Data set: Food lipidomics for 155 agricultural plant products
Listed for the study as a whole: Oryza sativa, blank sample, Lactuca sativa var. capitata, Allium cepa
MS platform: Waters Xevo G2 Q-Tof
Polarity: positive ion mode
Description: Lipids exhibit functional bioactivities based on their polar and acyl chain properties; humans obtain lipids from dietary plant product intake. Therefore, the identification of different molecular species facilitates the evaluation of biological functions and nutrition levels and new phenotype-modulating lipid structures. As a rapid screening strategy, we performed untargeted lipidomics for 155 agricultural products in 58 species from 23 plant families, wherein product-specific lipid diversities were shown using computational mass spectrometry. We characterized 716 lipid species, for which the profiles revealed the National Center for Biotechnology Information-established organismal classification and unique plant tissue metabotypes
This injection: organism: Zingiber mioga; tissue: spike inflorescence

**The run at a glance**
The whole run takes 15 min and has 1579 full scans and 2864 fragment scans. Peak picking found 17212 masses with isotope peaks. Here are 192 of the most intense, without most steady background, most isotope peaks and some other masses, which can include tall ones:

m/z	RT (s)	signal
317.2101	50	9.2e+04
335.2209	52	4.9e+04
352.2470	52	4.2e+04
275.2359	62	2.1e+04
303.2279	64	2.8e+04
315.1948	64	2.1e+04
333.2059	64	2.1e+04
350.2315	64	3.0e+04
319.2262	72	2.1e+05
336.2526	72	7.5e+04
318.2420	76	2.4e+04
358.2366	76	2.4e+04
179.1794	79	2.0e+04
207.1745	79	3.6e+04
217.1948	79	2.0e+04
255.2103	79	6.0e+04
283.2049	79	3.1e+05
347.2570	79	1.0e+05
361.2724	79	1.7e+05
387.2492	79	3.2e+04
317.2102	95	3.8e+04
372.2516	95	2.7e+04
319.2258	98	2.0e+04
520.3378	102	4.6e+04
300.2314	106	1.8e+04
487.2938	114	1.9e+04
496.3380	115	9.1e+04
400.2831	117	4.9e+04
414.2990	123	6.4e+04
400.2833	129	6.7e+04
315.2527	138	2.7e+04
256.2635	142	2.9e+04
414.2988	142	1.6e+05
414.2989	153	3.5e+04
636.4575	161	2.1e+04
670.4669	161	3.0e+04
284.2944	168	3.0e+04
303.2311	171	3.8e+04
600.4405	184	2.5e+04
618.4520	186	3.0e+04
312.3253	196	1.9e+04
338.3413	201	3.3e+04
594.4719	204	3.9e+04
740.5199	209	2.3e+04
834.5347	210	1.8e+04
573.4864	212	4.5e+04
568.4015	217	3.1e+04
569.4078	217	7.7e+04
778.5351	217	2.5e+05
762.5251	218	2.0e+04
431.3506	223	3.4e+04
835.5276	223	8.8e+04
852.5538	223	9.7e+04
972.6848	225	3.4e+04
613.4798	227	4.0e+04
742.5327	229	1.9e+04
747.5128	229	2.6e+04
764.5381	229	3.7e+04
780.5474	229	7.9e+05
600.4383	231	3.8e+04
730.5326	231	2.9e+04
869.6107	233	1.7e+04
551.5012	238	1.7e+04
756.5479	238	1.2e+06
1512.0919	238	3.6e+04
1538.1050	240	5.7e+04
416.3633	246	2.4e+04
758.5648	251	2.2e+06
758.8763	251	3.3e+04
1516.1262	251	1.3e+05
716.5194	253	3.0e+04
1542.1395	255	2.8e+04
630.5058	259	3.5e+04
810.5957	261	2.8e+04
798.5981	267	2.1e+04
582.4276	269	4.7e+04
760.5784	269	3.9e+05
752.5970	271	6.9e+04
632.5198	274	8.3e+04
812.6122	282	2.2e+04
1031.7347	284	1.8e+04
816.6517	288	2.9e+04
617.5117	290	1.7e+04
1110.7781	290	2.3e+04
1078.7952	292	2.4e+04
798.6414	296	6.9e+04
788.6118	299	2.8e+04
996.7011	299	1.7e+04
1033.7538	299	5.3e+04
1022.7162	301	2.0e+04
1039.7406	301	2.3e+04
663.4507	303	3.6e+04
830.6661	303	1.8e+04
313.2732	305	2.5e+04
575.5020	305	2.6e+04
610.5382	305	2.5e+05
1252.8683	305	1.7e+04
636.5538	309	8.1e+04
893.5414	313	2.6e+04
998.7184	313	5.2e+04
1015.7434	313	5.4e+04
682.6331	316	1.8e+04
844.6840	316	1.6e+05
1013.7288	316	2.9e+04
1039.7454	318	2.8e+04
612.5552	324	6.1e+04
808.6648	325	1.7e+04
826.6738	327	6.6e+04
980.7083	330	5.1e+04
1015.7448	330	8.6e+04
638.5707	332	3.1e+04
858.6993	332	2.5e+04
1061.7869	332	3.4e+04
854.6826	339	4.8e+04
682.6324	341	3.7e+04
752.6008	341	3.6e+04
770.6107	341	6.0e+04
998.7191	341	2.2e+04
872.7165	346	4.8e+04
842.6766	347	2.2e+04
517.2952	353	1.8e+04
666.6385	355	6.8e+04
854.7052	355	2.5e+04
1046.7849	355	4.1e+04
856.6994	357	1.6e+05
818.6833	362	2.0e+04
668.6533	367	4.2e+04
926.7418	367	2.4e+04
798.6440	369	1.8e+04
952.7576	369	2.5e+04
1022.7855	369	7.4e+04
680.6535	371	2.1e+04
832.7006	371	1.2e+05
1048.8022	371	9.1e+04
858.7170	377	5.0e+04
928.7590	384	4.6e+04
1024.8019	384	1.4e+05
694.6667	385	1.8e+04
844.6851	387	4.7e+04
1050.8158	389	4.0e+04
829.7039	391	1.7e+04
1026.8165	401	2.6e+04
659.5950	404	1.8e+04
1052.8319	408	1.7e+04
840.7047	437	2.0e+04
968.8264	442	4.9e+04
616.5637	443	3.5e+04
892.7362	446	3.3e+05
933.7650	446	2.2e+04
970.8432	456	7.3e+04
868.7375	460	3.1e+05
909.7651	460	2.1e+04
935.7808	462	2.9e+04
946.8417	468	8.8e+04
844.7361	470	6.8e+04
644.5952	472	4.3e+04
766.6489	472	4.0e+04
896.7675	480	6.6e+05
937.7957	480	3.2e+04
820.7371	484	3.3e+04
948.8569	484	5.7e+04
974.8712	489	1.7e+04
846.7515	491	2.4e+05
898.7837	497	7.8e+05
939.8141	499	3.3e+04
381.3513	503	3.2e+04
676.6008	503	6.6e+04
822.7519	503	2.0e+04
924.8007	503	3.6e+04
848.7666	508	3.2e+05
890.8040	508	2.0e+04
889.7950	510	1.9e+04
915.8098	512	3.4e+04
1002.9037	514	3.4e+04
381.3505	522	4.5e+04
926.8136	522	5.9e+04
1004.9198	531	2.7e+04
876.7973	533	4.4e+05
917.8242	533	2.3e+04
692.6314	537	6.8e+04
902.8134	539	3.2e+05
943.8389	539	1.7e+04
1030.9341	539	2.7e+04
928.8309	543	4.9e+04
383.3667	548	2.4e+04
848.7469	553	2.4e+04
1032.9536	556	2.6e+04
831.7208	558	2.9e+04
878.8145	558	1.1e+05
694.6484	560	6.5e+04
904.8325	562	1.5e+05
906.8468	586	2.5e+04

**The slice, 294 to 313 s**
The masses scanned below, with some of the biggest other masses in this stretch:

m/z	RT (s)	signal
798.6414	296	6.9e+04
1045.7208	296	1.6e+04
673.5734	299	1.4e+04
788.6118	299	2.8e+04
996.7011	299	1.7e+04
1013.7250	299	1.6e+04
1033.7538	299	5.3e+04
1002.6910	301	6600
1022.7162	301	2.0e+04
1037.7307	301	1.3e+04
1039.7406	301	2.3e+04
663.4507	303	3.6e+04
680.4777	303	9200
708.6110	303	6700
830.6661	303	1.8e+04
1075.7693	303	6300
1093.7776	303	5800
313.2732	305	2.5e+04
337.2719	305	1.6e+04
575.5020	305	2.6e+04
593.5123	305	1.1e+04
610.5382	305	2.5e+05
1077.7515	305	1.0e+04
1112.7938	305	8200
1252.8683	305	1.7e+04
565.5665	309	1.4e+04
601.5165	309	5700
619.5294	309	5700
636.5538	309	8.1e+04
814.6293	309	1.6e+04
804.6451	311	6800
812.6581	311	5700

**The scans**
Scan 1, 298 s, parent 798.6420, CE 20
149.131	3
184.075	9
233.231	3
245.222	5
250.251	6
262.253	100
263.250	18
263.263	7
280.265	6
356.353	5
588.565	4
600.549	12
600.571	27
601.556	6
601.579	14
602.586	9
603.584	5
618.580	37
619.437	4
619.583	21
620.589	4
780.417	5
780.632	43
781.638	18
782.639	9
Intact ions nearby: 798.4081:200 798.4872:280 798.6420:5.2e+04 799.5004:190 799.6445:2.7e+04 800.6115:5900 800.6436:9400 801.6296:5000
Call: The ion is C46H88NO9+. Estimated probability 0.99.
Fragment ions: m/z 184.075 C12H10NO+; m/z 262.253 C18H32N+; m/z 280.265 C18H34NO+; m/z 356.353 C22H46NO2+; m/z 600.549 C40H72O3+•; m/z 600.571 C40H74NO2+ (C6H14O7 lost); m/z 601.556 C40H73O3+ (C6H15NO6 lost); m/z 602.586 C40H76NO2+ (C6H12O7 lost); m/z 618.580 C40H76NO3+ (C6H12O6 lost); m/z 619.583 C44H75O+; m/z 780.632 C46H86NO8+ (H2O lost)

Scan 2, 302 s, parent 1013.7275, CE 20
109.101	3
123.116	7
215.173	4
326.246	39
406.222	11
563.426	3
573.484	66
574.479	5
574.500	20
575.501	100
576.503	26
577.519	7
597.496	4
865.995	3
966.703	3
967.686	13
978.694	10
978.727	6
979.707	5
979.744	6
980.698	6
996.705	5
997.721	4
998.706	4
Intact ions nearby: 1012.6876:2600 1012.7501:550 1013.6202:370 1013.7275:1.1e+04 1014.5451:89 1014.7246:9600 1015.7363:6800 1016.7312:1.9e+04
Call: Mass differences fit H2O + NH3 to 978.694, C2H6O to 967.686. Small ions: 123.116 C9H15+.

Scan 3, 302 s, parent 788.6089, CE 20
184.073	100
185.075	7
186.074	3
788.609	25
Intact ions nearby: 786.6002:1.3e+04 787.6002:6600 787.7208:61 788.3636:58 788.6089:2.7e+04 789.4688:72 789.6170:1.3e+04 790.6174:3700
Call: C44H87NO8P+; most likely C44H86NO8P as [M+H]+. No structure assigned. Estimated probability 0.89. Likely class: Glycerophospholipids. A better scan would help confirm this.
Fragment ions: m/z 184.073 C5H15NO4P+; m/z 788.609 C44H87NO8P+ precursor

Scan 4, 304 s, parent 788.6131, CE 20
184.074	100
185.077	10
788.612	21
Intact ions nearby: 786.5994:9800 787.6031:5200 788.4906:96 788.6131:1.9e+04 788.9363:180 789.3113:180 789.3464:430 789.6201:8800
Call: The ion is C44H87NO8P+. A better scan would help confirm this.

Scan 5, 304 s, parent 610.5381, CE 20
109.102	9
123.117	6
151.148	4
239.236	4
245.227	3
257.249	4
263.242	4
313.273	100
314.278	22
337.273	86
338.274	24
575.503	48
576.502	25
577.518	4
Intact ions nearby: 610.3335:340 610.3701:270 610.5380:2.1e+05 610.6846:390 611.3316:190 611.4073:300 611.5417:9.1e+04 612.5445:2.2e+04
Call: The ion is C37H72NO5+. Estimated probability 1.00.
Fragment ions: m/z 109.102 C8H13+; m/z 123.117 C9H15+; m/z 239.236 C16H31O+; m/z 257.249 C16H33O2+; m/z 313.273 C19H37O3+; m/z 337.273 C21H37O3+; m/z 575.503 C37H67O4+ (H2O + NH3 lost); m/z 576.502 C36H66NO4+

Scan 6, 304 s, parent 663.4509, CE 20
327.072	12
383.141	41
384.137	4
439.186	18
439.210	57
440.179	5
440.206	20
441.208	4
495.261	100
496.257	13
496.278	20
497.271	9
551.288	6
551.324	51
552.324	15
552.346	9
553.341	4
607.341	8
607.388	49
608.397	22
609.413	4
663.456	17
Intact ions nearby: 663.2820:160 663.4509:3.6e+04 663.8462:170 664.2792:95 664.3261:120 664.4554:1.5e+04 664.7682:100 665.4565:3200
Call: The ion is C42H64O4P+. A better scan would help confirm this.

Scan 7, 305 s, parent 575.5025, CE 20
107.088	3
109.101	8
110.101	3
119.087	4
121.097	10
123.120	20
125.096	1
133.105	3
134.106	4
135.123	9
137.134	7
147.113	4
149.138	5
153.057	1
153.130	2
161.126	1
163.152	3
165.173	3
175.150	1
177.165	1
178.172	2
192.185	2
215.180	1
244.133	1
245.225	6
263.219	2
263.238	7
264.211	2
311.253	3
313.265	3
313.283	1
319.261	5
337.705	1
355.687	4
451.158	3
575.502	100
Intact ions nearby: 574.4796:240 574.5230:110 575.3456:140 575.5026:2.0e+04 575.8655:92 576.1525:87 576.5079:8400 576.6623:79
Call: Elutes with scan 5, and together they fit one molecule, C37H68O5, as [M+NH4]+ there and [M+H-H2O]+ here. The ion is then C37H67O4+.

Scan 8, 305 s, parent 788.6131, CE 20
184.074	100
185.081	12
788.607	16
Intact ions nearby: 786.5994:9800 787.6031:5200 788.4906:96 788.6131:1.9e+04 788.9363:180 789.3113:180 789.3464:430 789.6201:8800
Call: Likely the lipid PC 36:1 (C44H86NO8P, [M+H]+). Estimated probability 0.85.
Fragment ions: m/z 184.074 C5H15NO4P+; m/z 185.081 C9H13O4+

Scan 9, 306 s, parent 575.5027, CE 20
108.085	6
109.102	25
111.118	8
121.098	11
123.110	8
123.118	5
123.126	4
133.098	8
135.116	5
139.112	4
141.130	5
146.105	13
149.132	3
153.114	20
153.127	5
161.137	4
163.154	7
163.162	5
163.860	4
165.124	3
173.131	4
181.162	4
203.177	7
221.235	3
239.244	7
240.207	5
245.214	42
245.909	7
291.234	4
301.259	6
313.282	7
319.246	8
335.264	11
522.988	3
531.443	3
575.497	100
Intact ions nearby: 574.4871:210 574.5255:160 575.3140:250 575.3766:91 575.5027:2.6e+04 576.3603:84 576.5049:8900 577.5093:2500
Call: Comes out with scan 5, and together they fit one molecule, C37H68O5, as [M+NH4]+ there and [M+H-H2O]+ here. From this scan alone: Small ions: 139.112 C9H15O+, 109.102 C8H13+.

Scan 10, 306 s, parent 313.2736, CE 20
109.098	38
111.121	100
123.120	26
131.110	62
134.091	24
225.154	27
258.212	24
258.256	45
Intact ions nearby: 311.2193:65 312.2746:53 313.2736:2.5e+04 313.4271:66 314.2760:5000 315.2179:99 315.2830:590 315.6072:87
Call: Elutes with scan 5, which has this ion among its fragments, so it may be a piece formed before the scan. Without that clue: The ion is C19H37O3+. May be an in-source fragment. Much of the strong signal is not assigned to this ion.

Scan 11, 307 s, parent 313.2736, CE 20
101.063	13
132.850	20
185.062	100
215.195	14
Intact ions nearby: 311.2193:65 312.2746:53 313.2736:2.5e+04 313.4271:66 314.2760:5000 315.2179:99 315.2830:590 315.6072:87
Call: Elutes with scan 5, whose fragments include this mass, so it may be a piece formed before the scan. Going by this scan only: The ion is C19H37O3+. May be an in-source fragment. Much of the strong signal is not assigned to this ion.

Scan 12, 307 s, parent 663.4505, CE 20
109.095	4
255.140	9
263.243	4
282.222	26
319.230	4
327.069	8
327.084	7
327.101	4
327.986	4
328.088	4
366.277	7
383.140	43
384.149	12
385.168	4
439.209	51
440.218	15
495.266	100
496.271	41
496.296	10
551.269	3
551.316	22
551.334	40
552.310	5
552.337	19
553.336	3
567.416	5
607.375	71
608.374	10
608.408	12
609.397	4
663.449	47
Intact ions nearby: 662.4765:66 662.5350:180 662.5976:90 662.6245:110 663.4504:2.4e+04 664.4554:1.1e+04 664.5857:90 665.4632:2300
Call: Tentatively Tris(2,4-di-tert-butylphenyl)phosphate, CC(C)(C)c1ccc(OP(=O)(Oc2ccc(C(C)(C)C)cc2C(C)(C)C)Oc2ccc(C(C)(C)C)cc2C(C)(C)C)c(C(C)(C)C)c1 or a related isomer (C42H63O4P, [M+H]+).

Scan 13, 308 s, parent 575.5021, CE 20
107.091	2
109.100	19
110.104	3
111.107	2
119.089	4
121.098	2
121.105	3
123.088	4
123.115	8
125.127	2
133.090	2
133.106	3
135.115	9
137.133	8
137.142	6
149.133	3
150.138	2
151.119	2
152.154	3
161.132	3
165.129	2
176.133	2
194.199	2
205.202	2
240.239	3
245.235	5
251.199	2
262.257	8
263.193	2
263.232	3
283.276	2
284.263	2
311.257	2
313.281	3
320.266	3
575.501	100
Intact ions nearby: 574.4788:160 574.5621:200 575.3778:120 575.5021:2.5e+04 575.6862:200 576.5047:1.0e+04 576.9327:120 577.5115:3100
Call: Elutes with scan 5, and together they fit one molecule, C37H68O5, as [M+NH4]+ there and [M+H-H2O]+ here. Going by this scan only: Small ions: 161.132 C12H17+, 149.133 C11H17+, 137.133 C10H17+.

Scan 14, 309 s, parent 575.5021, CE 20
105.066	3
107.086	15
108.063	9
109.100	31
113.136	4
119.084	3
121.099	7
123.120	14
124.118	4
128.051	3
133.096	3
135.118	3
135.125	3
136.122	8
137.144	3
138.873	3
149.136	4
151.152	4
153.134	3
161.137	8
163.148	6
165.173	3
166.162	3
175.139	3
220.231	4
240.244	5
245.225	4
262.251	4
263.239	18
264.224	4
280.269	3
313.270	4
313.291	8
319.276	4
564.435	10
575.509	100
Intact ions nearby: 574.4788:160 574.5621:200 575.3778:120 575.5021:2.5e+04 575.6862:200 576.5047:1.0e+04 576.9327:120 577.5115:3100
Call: Appears at about the same time as scan 5, and together they fit one molecule, C37H68O5, as [M+NH4]+ there and [M+H-H2O]+ here. Without that clue: Small ions: 163.148 C12H19+, 109.100 C8H13+, 107.086 C8H11+, 105.066 C3H9N2O2+.

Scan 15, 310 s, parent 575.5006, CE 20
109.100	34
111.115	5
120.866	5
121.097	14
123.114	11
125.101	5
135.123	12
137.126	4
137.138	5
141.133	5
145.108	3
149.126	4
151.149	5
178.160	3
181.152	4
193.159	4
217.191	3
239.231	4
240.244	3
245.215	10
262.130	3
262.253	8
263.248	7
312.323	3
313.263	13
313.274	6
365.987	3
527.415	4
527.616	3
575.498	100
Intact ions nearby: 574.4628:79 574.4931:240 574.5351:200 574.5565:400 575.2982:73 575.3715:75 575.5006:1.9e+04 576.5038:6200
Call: Comes out with scan 5, and together they fit one molecule, C37H68O5, as [M+NH4]+ there and [M+H-H2O]+ here. Going by this scan only: Small ions: 151.149 C11H19+, 145.108 C5H13N4O+, 121.097 C4H13N2O2+, 109.100 C8H13+.

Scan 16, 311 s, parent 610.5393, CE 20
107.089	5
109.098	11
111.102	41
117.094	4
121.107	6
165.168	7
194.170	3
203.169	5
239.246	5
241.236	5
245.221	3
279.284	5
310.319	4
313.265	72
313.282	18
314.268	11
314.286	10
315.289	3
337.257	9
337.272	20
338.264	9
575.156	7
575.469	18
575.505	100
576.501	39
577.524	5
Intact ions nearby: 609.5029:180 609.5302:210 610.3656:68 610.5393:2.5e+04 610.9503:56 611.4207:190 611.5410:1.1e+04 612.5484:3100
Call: The ion is C37H72NO5+.

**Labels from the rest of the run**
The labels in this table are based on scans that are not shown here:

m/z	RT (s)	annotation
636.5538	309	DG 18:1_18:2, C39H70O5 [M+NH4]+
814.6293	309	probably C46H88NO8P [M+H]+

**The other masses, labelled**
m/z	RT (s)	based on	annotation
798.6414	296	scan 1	C46H88NO9+
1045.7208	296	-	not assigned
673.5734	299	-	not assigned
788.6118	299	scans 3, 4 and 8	likely PC 36:1, C44H86NO8P [M+H]+
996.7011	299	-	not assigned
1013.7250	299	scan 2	not assigned
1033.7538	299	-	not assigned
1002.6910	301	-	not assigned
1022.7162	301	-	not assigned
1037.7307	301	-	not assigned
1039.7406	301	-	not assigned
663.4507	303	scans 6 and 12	tentatively Tris(2,4-di-tert-butylphenyl)phosphate or an isomer, C42H63O4P [M+H]+, usually a lab contaminant
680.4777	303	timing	probably [M+NH4]+ of the molecule that gives 663.4507 (tentatively Tris(2,4-di-tert-butylphenyl)phosphate or an isomer), usually a lab contaminant
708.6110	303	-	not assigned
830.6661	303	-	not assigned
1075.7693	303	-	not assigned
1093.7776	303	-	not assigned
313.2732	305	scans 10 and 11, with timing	C19H37O3+, probably an in-source fragment of the molecule that gives 610.5382 (C37H68O5)
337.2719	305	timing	probably an in-source fragment of the molecule that gives 610.5382 (C37H68O5)
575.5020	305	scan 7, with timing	probably [M+H-H2O]+ of the molecule that gives 610.5382 (C37H68O5)
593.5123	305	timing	probably [M+H]+ of the molecule that gives 610.5382 (C37H68O5)
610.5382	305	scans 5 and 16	C37H72NO5+, which with 593.5123, 575.5020, 313.2732 and 337.2719 fits [M+NH4]+ of C37H68O5
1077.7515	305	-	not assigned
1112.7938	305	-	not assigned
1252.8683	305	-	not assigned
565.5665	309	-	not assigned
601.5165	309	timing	probably [M+H-H2O]+ of the molecule that gives 636.5538 (DG 18:1_18:2)
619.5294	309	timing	probably [M+H]+ of the molecule that gives 636.5538 (DG 18:1_18:2)
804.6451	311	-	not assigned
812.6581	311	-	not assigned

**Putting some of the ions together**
- At 303 s, 2 masses probably come from one molecule, tentatively Tris(2,4-di-tert-butylphenyl)phosphate or an isomer (C42H63O4P), usually a lab contaminant: 663.4507 [M+H]+ and 680.4777 [M+NH4]+.
- At 305 s, 5 masses probably come from one molecule, C37H68O5: 610.5382 [M+NH4]+, 593.5123 [M+H]+, 575.5020 [M+H-H2O]+, 313.2732 fragment and 337.2719 fragment.
- At 309 s, 3 masses probably come from one molecule, DG 18:1_18:2 (C39H70O5): 636.5538 [M+NH4]+, 619.5294 [M+H]+ and 601.5165 [M+H-H2O]+.